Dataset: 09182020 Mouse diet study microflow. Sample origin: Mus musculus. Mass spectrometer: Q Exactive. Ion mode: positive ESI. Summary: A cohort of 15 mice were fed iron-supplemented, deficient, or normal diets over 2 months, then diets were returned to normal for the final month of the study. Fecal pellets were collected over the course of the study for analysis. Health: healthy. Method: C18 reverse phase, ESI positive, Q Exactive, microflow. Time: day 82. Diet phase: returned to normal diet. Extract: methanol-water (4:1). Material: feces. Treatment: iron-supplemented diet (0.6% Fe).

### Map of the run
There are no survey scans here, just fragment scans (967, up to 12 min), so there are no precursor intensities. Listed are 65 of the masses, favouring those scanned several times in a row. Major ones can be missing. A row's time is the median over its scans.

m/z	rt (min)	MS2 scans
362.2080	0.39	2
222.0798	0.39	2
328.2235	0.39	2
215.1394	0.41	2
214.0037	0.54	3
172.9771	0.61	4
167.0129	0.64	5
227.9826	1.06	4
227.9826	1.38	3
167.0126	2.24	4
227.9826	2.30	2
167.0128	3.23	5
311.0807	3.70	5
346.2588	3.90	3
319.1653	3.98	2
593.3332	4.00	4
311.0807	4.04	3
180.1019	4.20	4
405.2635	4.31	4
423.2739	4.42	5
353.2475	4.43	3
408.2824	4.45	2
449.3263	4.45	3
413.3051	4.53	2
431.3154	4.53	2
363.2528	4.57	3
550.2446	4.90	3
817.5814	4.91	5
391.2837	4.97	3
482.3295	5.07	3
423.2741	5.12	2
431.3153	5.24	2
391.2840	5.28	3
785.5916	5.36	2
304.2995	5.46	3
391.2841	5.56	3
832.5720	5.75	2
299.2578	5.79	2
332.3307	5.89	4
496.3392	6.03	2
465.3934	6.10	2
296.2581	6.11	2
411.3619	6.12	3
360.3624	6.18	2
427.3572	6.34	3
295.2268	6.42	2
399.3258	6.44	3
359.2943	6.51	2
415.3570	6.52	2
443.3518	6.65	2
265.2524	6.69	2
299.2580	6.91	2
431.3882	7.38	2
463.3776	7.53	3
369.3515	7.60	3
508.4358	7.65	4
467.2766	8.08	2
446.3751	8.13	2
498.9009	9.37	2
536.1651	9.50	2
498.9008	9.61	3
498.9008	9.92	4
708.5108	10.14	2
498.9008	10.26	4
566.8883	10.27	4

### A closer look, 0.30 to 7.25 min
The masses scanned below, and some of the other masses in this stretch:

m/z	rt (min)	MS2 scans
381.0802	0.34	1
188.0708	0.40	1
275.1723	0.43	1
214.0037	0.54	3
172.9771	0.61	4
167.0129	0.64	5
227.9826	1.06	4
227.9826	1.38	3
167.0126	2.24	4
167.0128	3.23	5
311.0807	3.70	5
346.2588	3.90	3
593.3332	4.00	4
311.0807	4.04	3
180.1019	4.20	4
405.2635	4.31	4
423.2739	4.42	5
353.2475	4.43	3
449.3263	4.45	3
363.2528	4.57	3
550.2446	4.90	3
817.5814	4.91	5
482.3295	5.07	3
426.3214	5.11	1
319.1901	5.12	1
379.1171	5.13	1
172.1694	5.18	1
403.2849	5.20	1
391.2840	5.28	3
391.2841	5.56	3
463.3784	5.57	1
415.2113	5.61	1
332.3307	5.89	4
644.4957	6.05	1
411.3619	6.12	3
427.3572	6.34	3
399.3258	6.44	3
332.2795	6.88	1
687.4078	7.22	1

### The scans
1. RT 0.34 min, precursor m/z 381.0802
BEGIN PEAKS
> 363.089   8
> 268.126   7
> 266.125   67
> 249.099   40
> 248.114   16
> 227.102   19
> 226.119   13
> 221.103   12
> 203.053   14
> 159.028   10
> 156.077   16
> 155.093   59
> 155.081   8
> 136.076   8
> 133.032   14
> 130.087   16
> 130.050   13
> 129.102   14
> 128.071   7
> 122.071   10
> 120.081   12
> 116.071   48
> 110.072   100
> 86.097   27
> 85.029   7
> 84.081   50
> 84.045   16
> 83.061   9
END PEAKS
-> Small ions: 156.077 C6H10N3O2+, 155.093 C6H11N4O+, 136.076 C8H10NO+, 130.087 C6H12NO2+, 130.050 C5H8NO3+, 128.071 C6H10NO2+, 122.071 C6H8N3+, 120.081 C8H10N+, 116.071 C5H10NO2+, 110.072 C5H8N3+, 86.097 C5H12N+, 85.029 C4H5O2+, 84.081 C5H10N+, 84.045 C4H6NO+, 83.061 C4H7N2+. Commonly read as 110.072 (histidine immonium), 86.097 (leucine or isoleucine immonium), 84.081 (lysine or pipecolate immonium), though other structures fit. No confident formula. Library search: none.

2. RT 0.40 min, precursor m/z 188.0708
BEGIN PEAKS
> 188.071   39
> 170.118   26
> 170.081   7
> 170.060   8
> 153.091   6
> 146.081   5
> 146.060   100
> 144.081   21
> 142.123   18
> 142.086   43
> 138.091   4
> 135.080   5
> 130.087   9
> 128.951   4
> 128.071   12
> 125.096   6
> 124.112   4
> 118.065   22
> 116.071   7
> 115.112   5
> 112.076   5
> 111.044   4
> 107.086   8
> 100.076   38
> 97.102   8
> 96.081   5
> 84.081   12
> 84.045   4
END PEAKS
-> Composition C11H10NO2+; not identified further.

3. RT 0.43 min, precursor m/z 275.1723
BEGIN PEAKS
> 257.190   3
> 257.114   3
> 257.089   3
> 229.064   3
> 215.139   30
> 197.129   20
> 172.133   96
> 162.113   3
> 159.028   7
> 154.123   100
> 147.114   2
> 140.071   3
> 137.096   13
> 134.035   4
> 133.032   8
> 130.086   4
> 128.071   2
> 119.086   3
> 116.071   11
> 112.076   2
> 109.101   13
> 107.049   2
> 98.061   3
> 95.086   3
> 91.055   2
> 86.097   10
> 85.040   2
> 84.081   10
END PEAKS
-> Small ions: 154.123 C9H16NO+, 137.096 C9H13O+, 116.071 C5H10NO2+, 109.101 C8H13+, 86.097 C5H12N+, 84.081 C5H10N+. No confident formula. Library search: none.

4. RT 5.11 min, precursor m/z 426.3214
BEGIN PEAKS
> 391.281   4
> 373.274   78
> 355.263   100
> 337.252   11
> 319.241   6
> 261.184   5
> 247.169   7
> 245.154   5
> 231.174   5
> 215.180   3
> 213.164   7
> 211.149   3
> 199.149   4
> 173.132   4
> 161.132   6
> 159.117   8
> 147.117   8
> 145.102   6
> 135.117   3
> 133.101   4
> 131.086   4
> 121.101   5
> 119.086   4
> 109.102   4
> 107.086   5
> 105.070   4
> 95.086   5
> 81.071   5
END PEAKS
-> C24H40O5, seen as [M+NH4]+. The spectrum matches cholic acid, C12CCC(C(C)CCC(=O)O)C1(C)C(O)CC1C2C(O)CC2CC(O)CCC21C (MSI level 2). (Lipids and lipid-like molecules / Steroids and steroid derivatives).
Peaks: 373.274 C24H37O3+ loss of 2 H2O + NH3 | 355.263 C24H35O2+ | 337.252 C24H33O+ | 215.180 C16H23+ | 213.164 C16H21+ | 211.149 C16H19+ | 199.149 C15H19+ | 173.132 C13H17+ | 161.132 C12H17+ | 159.117 C12H15+ | 147.117 C11H15+ | 145.102 C11H13+ | 133.101 C10H13+ | 131.086 C10H11+ | 119.086 C9H11+ | 109.102 C8H13+ | 107.086 C8H11+ | 105.070 C8H9+ | 95.086 C7H11+ | 81.071 C6H9+

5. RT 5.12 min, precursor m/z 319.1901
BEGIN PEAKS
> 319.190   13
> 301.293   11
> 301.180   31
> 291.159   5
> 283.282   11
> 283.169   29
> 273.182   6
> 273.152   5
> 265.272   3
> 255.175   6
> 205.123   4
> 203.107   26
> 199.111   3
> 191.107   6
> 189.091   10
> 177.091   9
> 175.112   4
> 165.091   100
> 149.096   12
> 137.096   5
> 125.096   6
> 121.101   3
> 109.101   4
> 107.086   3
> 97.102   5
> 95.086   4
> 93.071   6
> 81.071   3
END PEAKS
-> Composition C19H27O4+; not identified further. (p = 1.00).
Peaks: 319.190 C19H27O4+ (precursor) | 301.180 C19H25O3+ loss of H2O | 291.159 C17H23O4+ loss of C2H4 | 283.169 C19H23O2+ loss of 2 H2O | 255.175 C18H23O+ loss of CH2O2 + H2O | 203.107 C13H15O2+ loss of C6H12O2 | 191.107 C12H15O2+ loss of C7H12O2 | 189.091 C12H13O2+ loss of C7H14O2 | 177.091 C11H13O2+ loss of C8H14O2 | 165.091 C10H13O2+ loss of C9H14O2 | 149.096 C10H13O+ loss of C9H14O3 | 137.096 C9H13O+ loss of C10H14O3 | 125.096 C8H13O+ loss of C11H14O3 | 109.101 C8H13+ | 97.102 C7H13+ | 95.086 C7H11+ | 93.071 C7H9+

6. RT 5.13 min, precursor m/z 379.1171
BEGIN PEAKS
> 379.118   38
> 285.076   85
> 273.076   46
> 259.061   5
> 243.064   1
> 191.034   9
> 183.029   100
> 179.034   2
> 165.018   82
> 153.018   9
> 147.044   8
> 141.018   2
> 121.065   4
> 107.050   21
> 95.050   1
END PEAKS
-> Ion C22H19O6+, likely [M+H]+ of C22H18O6; structure open. (p = 1.00). Class: Diarylheptanoids.
Chance of each structure for C22H18O6 [M+H]+: Phelligrin A, O=C1CC(c2ccc(O)cc2)Oc2cc(O)c(Cc3ccccc3O)c(O)c21 0.13 | O=C1CC(c2ccc(O)cc2)Oc2c(Cc3ccccc3O)c(O)cc(O)c21 (in silico) 0.04 | none of these 0.83
Peaks: 379.118 C22H19O6+ (precursor) | 285.076 C16H13O5+ loss of C6H6O | 273.076 C15H13O5+ loss of C7H6O | 259.061 C14H11O5+ loss of C8H8O | 191.034 C10H7O4+ loss of C12H12O2 | 183.029 C8H7O5+ loss of C14H12O | 165.018 C8H5O4+ | 153.018 C7H5O4+ | 147.044 C9H7O2+ | 121.065 C8H9O+ | 107.050 C7H7O+

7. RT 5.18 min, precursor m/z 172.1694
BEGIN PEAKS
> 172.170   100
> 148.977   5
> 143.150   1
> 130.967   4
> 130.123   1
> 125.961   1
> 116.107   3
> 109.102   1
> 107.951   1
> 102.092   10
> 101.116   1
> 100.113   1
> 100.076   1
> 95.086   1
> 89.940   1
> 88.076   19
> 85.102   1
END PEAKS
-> Ion C10H22NO+, likely [M+H]+ of C10H21NO; structure open. (p = 0.99).
Chance of each structure for C10H21NO [M+H]+: Decanamide, CCCCCCCCCC(N)=O 0.12 | N,N-Dimethyloctanamide, CCCCCCCC(=O)N(C)C 0.07 | none of these 0.81
Peaks: 172.170 C10H22NO+ (precursor) | 130.123 C7H16NO+ loss of C3H6 | 116.107 C6H14NO+ loss of C4H8 | 109.102 C8H13+ | 102.092 C5H12NO+ loss of C5H10 | 100.113 C6H14N+ loss of C4H8O | 100.076 C5H10NO+ loss of C5H12 | 88.076 C4H10NO+ loss of C6H12

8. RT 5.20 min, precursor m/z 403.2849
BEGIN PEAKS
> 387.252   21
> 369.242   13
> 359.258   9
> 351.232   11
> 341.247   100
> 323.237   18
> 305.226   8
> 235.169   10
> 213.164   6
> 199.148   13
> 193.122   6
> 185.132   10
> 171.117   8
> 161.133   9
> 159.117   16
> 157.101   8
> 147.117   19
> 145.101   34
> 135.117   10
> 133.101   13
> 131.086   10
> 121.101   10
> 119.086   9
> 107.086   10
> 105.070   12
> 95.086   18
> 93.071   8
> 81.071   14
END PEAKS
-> Composition C25H39O4+; not identified further. (p = 0.95). Class: Steroids and steroid derivatives.
Peaks: 387.252 C24H35O4+ loss of CH4 | 369.242 C24H33O3+ | 359.258 C23H35O3+ loss of C2H4O | 351.232 C24H31O2+ | 341.247 C23H33O2+ loss of C2H6O2 | 323.237 C23H31O+ | 305.226 C23H29+ | 235.169 C15H23O2+ loss of C10H16O2 | 213.164 C16H21+ loss of C9H18O4 | 199.148 C15H19+ | 193.122 C12H17O2+ | 185.132 C14H17+ | 171.117 C13H15+ | 161.133 C12H17+ | 159.117 C12H15+ | 157.101 C12H13+ | 147.117 C11H15+ | 145.101 C11H13+ | 135.117 C10H15+ | 133.101 C10H13+ | 131.086 C10H11+ | 119.086 C9H11+ | 107.086 C8H11+ | 105.070 C8H9+ | 95.086 C7H11+ | 93.071 C7H9+ | 81.071 C6H9+

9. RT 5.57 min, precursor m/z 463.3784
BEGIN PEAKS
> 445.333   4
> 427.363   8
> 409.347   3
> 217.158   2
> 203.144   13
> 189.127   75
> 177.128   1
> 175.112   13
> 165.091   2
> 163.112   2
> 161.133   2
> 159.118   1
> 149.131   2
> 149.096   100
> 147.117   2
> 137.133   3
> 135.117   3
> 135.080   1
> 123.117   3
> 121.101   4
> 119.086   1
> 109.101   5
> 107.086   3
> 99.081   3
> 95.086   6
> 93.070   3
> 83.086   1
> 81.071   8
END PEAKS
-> Ion C29H51O4+, likely [M+H]+ of C29H50O4; structure open. (p = 0.85).
Peaks: 203.144 C14H19O+ | 189.127 C13H17O+ | 175.112 C12H15O+ | 149.096 C10H13O+ | 109.101 C8H13+ | 95.086 C7H11+ | 81.071 C6H9+

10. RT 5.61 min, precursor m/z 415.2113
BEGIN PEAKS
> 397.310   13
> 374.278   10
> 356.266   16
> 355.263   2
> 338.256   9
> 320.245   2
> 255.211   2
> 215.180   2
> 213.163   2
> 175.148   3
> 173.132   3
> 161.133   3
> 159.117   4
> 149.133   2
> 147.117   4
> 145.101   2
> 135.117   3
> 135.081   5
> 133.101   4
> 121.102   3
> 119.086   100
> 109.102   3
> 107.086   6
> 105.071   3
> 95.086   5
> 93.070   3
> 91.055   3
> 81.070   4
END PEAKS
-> Best ion formula, uncertain: C24H31O6+. (p = 0.86).
Peaks: 159.117 C12H15+ | 147.117 C11H15+ | 135.081 C9H11O+ | 133.101 C10H13+ | 119.086 C9H11+ | 107.086 C8H11+ | 95.086 C7H11+ | 81.070 C6H9+

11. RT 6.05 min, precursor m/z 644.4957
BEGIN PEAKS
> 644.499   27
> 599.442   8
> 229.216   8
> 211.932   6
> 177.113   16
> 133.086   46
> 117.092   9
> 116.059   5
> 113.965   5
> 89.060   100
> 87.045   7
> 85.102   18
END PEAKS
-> [M+NH4]+ of C32H66O11; a weak lead is CCCCCCCCCCCCOCCOCCOCCOCCOCCOCCOCCOCCOCCOCCO or something close to it. (p = 0.64). Class: Organooxygen compounds.
Peaks: 644.499 C32H70NO11+ (precursor) | 229.216 C14H29O2+ | 177.113 C8H17O4+ | 133.086 C6H13O3+ | 117.092 C6H13O2+ | 89.060 C4H9O2+ | 87.045 C4H7O2+ | 85.102 C6H13+

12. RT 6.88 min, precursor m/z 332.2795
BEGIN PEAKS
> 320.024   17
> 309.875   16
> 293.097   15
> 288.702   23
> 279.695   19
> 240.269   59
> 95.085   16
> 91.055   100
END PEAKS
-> Best ion formula, uncertain: C18H38NO4+. (p = 0.72).
Peaks: 240.269 C16H34N+ loss of C2H4O4 | 95.085 C7H11+ | 91.055 C7H7+

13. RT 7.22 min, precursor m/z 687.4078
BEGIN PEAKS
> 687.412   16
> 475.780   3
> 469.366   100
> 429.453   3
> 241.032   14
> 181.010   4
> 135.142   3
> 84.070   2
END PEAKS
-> Best ion formula, uncertain: C37H60NaO10+. A better scan would help confirm this. (p = 0.87).
Peaks: 687.412 C37H60NaO10+ (precursor) | 469.366 C29H50NaO3+ | 241.032 C8H10NaO7+

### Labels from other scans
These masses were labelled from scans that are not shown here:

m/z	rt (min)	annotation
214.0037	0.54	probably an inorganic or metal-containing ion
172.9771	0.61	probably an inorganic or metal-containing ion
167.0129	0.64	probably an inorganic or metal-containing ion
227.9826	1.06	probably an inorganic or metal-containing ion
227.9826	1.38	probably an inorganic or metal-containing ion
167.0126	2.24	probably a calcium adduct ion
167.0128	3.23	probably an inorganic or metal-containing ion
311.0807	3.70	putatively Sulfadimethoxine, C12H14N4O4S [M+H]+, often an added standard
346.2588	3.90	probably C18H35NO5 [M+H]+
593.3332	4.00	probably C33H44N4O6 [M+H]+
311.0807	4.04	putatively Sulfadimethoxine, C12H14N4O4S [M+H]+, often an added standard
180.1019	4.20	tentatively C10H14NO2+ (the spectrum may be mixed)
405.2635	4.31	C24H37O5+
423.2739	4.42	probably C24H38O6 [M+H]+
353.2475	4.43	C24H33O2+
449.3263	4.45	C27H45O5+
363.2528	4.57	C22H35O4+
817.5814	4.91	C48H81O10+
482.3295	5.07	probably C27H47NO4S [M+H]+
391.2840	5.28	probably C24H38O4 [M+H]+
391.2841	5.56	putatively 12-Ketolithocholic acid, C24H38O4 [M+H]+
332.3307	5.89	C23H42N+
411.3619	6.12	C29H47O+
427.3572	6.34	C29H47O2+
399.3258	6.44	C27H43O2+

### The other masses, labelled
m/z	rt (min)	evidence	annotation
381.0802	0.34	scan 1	unknown
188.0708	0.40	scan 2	probably C11H10NO2+
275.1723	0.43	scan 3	unknown
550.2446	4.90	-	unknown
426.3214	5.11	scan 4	putatively cholic acid, C24H40O5 [M+NH4]+
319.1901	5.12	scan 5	C19H27O4+
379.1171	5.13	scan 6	probably C22H18O6 [M+H]+
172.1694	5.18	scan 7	probably C10H21NO [M+H]+
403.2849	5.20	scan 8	C25H39O4+
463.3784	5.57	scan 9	probably C29H50O4 [M+H]+
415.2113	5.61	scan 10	tentatively C24H31O6+
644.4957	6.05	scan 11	tentatively CCCCCCCCCCCCOCCOCCOCCOCCOCCOCCOCCOCCOCCOCCO or an isomer, C32H66O11 [M+NH4]+, usually a lab contaminant
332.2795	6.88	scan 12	tentatively C18H38NO4+
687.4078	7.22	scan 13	tentatively C37H60NaO10+